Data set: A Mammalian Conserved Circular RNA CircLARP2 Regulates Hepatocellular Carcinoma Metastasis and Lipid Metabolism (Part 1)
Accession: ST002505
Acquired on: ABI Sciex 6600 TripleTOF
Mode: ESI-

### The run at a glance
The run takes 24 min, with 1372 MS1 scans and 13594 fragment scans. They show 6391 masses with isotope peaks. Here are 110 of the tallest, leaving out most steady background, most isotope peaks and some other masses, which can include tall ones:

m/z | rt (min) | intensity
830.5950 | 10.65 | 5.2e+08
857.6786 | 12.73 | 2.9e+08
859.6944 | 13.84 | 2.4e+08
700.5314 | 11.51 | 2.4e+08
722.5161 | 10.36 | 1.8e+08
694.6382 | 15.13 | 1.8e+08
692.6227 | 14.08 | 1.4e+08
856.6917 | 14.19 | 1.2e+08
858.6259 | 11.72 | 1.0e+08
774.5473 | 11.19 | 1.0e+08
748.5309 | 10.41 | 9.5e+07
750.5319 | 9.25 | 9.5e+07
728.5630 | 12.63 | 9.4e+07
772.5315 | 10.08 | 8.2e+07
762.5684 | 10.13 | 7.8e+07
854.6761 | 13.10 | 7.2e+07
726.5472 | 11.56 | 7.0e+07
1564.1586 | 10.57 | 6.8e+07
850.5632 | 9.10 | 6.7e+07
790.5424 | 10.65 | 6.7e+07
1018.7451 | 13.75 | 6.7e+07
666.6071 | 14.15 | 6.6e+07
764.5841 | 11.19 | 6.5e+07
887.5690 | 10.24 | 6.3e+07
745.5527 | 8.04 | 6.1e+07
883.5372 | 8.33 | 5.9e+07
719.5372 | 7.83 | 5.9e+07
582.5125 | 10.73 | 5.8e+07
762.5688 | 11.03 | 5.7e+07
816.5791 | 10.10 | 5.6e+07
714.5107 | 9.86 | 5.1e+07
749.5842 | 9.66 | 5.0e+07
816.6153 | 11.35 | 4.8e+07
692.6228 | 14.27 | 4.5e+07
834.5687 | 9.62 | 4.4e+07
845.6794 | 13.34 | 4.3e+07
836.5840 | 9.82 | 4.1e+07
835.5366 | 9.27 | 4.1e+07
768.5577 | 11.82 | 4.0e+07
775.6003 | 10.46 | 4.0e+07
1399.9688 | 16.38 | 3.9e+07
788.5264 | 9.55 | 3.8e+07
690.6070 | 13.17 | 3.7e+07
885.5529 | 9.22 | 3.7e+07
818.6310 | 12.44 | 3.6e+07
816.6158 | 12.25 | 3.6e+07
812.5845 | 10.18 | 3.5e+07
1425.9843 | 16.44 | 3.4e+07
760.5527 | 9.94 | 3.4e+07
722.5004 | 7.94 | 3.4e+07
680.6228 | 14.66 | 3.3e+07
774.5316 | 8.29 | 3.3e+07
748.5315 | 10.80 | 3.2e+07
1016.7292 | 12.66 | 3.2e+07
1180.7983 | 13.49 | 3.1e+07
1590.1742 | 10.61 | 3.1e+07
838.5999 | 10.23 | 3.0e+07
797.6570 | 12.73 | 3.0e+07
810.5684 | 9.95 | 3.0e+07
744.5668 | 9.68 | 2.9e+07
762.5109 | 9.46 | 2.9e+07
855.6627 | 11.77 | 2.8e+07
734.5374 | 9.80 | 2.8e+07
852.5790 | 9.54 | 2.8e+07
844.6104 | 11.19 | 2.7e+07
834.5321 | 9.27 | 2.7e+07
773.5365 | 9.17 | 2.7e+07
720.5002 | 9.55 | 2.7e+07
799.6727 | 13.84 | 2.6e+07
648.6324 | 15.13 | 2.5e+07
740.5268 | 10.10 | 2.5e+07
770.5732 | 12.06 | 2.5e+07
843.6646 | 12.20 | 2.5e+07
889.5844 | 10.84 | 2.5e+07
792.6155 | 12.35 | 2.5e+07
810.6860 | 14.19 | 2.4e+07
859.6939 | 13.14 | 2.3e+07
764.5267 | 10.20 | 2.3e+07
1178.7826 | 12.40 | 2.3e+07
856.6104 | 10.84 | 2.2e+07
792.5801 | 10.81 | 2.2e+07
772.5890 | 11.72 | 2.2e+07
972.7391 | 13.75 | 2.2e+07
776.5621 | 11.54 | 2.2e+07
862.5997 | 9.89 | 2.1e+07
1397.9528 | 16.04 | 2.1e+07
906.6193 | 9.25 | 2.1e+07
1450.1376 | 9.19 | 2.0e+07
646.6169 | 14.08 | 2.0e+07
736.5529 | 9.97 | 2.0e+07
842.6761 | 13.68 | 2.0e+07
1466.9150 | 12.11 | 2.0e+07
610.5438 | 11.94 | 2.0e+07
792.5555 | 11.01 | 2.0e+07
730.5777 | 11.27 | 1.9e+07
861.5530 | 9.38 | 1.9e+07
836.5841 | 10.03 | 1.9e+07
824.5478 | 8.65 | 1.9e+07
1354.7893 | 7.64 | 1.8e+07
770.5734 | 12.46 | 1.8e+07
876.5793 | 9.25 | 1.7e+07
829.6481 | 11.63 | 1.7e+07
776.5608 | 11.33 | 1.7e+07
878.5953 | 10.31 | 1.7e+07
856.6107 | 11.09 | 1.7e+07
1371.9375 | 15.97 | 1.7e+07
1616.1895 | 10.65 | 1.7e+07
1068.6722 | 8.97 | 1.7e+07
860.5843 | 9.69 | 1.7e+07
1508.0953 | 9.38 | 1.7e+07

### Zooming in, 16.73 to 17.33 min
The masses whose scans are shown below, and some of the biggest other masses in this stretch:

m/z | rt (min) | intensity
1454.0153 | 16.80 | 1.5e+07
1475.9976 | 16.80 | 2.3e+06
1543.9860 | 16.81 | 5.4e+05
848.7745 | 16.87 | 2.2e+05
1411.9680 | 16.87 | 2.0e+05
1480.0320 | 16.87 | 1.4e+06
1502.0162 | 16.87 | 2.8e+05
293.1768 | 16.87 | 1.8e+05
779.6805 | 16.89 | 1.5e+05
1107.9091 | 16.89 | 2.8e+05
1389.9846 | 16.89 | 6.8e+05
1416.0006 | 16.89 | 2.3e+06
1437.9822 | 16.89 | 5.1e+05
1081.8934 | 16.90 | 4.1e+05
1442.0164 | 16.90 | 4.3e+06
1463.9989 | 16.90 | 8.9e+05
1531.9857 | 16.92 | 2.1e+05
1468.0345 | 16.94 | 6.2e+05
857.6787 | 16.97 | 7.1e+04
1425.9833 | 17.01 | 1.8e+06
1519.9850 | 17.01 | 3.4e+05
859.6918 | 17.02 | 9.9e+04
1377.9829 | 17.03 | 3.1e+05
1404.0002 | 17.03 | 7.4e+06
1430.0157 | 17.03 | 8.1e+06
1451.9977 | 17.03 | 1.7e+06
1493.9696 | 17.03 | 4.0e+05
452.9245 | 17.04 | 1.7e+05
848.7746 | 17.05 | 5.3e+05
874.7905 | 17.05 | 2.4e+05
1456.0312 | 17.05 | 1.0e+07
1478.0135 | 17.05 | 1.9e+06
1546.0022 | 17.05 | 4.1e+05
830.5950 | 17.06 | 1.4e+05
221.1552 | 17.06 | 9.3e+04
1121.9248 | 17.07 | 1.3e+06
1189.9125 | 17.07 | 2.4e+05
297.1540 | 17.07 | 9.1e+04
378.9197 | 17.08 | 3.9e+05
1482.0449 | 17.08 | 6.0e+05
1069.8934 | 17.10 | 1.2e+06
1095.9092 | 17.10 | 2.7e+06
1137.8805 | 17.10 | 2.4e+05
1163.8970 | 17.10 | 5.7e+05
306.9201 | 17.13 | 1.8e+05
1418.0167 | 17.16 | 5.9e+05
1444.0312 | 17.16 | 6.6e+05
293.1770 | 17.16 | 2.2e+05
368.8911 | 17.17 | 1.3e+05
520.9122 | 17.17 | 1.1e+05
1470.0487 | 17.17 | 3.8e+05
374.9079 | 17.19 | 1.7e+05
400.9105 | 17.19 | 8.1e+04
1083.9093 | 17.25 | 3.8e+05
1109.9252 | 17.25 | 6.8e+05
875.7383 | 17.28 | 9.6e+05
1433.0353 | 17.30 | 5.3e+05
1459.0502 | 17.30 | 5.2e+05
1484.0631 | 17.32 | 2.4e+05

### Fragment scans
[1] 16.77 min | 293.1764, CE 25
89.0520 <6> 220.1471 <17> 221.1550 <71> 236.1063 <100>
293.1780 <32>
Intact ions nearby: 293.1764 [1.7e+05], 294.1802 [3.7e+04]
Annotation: Ion C17H25O4-, likely [M-H]- of C17H26O4; structure open. Confidence 0.99.
Peak assignments:
  293.1780 = C17H25O4- (precursor)
  236.1063 = C13H16O4-•
  221.1550 = C14H21O2- (C3H4O2 lost)
  220.1471 = C14H20O2-•
Chance of each structure for C17H26O4 [M-H]-:
  19% CC(C)(C)C1=CC(O)(CCC(=O)O)C=C(C(C)(C)C)C1=O
  4% CCOC(=O)C1=CC(O)(C(C)(C)C)C(=O)C(C(C)(C)C)=C1
  4% (3,5-ditert-butyl-4-hydroxyphenyl) 3-hydroxypropanoate, CC(C)(C)c1cc(OC(=O)CCO)cc(C(C)(C)C)c1O
  73% none of these

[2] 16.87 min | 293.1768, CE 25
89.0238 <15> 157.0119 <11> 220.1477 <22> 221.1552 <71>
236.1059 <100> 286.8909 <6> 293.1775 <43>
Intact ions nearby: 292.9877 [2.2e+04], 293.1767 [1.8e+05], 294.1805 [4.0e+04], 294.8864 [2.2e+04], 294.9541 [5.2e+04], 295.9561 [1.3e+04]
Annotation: Composition C17H25O4-; not identified further. Confidence 1.00.
Peak assignments:
  293.1775 = C17H25O4- (precursor)
  236.1059 = C13H16O4-•
  221.1552 = C14H21O2- (C3H4O2 lost)
  220.1477 = C14H20O2-•
  89.0238 = C3H5O3-

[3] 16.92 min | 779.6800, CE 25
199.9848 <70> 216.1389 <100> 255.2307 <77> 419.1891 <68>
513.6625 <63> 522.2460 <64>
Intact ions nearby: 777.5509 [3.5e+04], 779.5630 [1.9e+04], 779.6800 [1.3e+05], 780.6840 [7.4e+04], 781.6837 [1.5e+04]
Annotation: Ion formula probably C48H91O7-. Some main peaks are unassigned, so the spectrum may be mixed.

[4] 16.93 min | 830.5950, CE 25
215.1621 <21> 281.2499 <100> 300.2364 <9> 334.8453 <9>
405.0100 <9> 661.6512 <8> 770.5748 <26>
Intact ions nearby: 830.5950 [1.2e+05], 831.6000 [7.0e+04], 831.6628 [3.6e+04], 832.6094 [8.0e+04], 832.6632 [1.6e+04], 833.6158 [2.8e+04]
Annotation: Fragments are those of a phosphatidylcholine. Mass fits PC 18:1_18:1, C44H84NO8P, as [M+HCOO]-.
Peak assignments:
  770.5748 = C43H81NO8P- (C2H4O2 lost)
  661.6512 = C44H85O3-
  281.2499 = C18H33O2-

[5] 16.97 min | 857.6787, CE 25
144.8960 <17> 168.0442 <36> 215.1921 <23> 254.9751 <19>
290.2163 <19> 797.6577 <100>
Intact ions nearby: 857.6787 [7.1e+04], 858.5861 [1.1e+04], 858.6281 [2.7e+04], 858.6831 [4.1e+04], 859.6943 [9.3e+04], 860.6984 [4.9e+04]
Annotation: Lipid: SM 42:2;O2 (C47H93N2O6P, [M+HCOO]-).
Peak assignments:
  797.6577 = C46H90N2O6P- (C2H4O2 lost)
  168.0442 = C4H11NO4P-

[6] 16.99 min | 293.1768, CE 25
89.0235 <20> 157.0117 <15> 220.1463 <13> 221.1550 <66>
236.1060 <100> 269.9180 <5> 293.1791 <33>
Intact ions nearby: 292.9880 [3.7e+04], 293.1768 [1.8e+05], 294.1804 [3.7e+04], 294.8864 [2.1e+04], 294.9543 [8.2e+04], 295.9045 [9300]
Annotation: Ion C17H25O4-, likely [M-H]- of C17H26O4; structure open. Confidence 0.97.
Peak assignments:
  293.1791 = C17H25O4- (precursor)
  236.1060 = C13H16O4-•
  221.1550 = C14H21O2- (C3H4O2 lost)

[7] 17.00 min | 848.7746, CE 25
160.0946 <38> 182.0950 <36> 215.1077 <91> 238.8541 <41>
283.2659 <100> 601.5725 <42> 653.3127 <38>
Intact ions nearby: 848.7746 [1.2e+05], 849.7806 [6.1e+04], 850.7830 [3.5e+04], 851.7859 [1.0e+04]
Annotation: Ion formula probably C53H102NO6-. This scan alone may not settle the call. Confidence 0.72.
Peak assignments:
  283.2659 = C18H35O2-
  215.1077 = C14H15O2-
  182.0950 = C10H14O3-•

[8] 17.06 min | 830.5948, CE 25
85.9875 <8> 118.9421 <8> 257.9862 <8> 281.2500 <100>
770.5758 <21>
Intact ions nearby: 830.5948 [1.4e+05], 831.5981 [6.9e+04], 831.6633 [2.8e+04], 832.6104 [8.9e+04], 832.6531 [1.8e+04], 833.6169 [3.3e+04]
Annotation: phosphatidylcholine; PC 18:1_18:1; C44H84NO8P; [M+HCOO]-.
Peak assignments:
  281.2500 = C18H33O2-

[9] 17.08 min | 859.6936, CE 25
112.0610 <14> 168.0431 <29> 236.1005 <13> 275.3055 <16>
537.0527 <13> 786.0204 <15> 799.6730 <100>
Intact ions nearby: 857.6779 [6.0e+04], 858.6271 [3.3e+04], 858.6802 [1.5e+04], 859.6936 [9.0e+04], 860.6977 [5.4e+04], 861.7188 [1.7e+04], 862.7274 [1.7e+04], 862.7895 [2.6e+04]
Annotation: Fragments are those of a sphingomyelin. Mass fits SM 42:1;O2, C47H95N2O6P, as [M+HCOO]-. Only the total of carbons and double bonds is known.
Peak assignments:
  799.6730 = C46H92N2O6P- (C2H4O2 lost)
  168.0431 = C4H11NO4P-

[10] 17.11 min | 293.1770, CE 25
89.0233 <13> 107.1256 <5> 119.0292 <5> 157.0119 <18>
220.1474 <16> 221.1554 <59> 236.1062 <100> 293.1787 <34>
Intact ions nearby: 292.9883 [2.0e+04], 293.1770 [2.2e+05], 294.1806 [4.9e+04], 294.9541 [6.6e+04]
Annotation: Ion C17H25O4-, likely [M-H]- of C17H26O4; structure open. Confidence 0.97.
Peak assignments:
  293.1787 = C17H25O4- (precursor)
  236.1062 = C13H16O4-•
  221.1554 = C14H21O2- (C3H4O2 lost)
  220.1474 = C14H20O2-•

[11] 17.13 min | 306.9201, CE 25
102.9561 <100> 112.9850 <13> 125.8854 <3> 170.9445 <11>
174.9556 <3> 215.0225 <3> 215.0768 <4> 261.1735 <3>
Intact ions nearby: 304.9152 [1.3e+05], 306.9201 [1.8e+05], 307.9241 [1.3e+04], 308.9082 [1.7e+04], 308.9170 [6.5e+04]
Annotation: Reads as inorganic or metal-containing ion. Confidence 0.80.

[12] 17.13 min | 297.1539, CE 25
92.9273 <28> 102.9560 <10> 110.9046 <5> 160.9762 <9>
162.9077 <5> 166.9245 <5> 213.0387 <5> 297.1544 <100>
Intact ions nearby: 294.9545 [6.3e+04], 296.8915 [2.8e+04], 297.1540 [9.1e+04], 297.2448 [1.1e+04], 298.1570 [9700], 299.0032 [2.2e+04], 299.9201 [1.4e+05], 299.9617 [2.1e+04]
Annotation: Reads as inorganic or metal-containing ion. Confidence 0.80.

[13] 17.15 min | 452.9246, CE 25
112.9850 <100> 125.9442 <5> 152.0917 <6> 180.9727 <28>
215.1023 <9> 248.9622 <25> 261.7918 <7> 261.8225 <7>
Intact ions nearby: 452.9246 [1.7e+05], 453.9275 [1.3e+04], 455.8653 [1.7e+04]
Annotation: Reads as inorganic or metal-containing ion. Confidence 0.80.

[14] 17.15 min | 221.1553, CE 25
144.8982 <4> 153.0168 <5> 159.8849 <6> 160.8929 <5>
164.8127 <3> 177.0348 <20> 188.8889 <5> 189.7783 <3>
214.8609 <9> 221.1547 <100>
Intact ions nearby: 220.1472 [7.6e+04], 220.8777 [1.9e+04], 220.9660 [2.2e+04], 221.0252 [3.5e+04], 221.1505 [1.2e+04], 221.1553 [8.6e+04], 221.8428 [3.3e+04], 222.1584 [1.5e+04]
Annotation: Composition C14H21O2-; not identified further. May be an in-source fragment. The spectrum may be mixed.

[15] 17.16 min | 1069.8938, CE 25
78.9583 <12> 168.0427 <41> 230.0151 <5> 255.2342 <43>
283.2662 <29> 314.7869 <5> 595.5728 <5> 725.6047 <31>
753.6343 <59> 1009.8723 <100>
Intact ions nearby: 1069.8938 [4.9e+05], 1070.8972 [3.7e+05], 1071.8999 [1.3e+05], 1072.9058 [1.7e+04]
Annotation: Ion formula probably C62H122N2O9P-. Confidence 0.50.
Peak assignments:
  1009.8723 = C60H118N2O7P- (C2H4O2 lost)
  255.2342 = C16H31O2-
  168.0427 = C4H11NO4P-
Chance of each structure for C61H122N2O7P [M+HCOO]-:
  7% CCCCCCCCCCCCCC=CC(OC(=O)CCCCCCCCCCCCCCC)C(COP(=O)(O)OCC[N+](C)(C)C)NC(=O)CCCCCCCCCCCCCCCCCCCCC
  5% CCCCCCCCCCCC=CC(OC(=O)CCCCCCCCCCCCCCC)C(COP(=O)(O)OCC[N+](C)(C)C)NC(=O)CCCCCCCCCCCCCCCCCCCCCCC
  88% none of these

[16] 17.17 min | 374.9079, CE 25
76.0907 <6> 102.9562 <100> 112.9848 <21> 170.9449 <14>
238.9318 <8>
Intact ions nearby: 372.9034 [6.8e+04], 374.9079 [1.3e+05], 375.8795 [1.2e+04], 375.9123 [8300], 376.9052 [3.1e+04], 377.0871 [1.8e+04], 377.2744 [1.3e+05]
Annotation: Likely salt cluster ion: C5H5O10ClNa5-. Confidence 0.97.

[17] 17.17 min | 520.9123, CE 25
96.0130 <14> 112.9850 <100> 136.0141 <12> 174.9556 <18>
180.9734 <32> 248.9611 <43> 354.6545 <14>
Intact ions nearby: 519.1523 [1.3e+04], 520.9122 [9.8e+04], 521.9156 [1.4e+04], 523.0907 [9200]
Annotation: Reads as inorganic or metal-containing ion. Confidence 0.80.

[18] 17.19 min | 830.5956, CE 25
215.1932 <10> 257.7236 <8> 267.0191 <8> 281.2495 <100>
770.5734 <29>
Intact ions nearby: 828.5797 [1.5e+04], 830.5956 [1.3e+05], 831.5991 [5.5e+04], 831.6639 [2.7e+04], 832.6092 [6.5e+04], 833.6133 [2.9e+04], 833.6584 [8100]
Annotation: Fragments are those of a phosphatidylcholine. Mass fits PC 18:1_18:1, C44H84NO8P, as [M+HCOO]-.
Peak assignments:
  770.5734 = C43H81NO8P- (C2H4O2 lost)
  281.2495 = C18H33O2-

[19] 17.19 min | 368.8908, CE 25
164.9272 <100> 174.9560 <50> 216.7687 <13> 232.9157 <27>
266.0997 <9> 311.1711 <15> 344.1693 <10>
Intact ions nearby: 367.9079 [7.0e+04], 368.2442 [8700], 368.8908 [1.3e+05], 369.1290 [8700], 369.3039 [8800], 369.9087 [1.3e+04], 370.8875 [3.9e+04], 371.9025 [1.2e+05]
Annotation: Reads as inorganic or metal-containing ion. Confidence 0.80.

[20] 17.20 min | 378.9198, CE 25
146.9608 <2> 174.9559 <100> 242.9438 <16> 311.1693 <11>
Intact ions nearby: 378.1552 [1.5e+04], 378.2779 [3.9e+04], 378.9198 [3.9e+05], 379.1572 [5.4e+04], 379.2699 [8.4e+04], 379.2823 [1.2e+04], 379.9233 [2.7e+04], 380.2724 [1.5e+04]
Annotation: Reads as inorganic or metal-containing ion. Confidence 0.80.

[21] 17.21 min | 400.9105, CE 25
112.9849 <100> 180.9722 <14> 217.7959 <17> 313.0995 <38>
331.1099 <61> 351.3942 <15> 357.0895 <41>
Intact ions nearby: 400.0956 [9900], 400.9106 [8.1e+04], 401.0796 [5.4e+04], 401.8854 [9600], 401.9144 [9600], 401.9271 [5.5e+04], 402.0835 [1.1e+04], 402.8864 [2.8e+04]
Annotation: Reads as inorganic or metal-containing ion. Confidence 0.80.

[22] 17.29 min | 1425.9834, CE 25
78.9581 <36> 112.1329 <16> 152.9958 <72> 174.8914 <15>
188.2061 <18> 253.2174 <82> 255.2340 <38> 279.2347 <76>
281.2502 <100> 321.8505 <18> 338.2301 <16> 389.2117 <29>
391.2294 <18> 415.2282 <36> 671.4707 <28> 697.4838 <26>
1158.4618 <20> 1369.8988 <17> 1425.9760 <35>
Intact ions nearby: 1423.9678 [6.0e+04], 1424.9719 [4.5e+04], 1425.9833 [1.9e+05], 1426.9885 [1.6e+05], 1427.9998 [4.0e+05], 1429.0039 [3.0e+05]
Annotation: Ion formula probably C79H143O17P2-. Confidence 0.69. Class: Glycerophospholipids.
Peak assignments:
  1425.9760 = C79H143O17P2- (precursor)
  415.2282 = C28H31O3-
  391.2294 = C26H31O3-
  389.2117 = C19H34O6P-
  281.2502 = C18H33O2-
  279.2347 = C18H31O2-
  255.2340 = C16H31O2-
  253.2174 = C16H29O2-
  152.9958 = C3H6O5P-

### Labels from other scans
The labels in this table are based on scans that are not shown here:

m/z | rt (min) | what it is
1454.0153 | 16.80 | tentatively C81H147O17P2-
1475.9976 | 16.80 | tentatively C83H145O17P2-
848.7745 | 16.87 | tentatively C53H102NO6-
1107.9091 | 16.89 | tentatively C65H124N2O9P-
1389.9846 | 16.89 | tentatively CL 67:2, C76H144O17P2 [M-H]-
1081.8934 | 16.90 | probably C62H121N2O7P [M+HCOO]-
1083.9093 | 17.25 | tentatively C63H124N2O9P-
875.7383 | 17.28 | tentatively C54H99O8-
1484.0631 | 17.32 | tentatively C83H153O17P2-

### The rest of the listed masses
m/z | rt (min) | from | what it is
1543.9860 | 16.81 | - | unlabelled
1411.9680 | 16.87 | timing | probably [M+Na-2H]- of the molecule that gives 1389.9846 (tentatively CL 67:2)
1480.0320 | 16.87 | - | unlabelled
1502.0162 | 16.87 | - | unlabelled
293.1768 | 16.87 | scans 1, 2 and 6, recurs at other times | probably C17H26O4 [M-H]- (perhaps background, or a peak's tail)
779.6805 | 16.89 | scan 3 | tentatively C48H91O7- (the spectrum may be mixed)
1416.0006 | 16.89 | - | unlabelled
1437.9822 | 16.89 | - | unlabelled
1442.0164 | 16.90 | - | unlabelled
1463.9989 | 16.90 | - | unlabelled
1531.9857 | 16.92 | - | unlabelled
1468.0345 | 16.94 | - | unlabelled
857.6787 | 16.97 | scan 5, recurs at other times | SM 42:2;O2, C47H93N2O6P [M+HCOO]- (perhaps background, or a peak's tail)
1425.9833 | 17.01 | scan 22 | tentatively C79H143O17P2-
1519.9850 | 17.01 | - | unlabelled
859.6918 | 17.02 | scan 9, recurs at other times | SM 42:1;O2, C47H95N2O6P [M+HCOO]- (perhaps background, or a peak's tail)
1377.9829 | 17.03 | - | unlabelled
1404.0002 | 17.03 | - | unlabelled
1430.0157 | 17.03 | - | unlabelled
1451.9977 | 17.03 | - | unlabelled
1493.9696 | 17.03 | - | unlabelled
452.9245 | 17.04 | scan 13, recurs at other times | probably an inorganic or metal-containing ion (perhaps background, or a peak's tail)
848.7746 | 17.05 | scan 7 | tentatively C53H102NO6-
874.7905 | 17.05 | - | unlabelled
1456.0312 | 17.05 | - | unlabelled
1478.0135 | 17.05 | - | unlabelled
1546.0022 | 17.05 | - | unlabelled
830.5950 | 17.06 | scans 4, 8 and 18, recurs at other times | PC 18:1_18:1, C44H84NO8P [M+HCOO]- (perhaps background, or a peak's tail)
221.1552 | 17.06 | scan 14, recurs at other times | probably C14H21O2- (the spectrum may be mixed) (perhaps background, or a peak's tail)
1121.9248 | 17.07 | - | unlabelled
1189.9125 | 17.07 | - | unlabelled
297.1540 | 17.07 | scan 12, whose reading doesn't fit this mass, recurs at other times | unlabelled (perhaps background, or a peak's tail)
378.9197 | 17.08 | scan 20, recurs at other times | probably an inorganic or metal-containing ion (perhaps background, or a peak's tail)
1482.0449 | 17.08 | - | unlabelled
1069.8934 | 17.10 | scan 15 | tentatively C62H122N2O9P-
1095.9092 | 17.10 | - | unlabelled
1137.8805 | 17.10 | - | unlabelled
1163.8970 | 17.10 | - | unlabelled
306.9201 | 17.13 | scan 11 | probably an inorganic or metal-containing ion
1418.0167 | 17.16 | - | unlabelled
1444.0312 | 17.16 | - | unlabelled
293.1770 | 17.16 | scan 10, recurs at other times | probably C17H26O4 [M-H]- (perhaps background, or a peak's tail)
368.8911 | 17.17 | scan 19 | probably an inorganic or metal-containing ion
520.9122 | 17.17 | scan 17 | probably an inorganic or metal-containing ion
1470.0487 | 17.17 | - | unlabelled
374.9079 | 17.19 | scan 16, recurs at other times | probably a salt cluster ion (perhaps background, or a peak's tail)
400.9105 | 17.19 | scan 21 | probably an inorganic or metal-containing ion
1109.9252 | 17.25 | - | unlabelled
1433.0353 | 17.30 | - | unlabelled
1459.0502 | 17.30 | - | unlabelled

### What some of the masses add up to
- At 16.89 min, 2 masses probably come from one molecule, tentatively CL 67:2 (C76H144O17P2): 1389.9846 [M-H]- and 1411.9680 [M+Na-2H]-.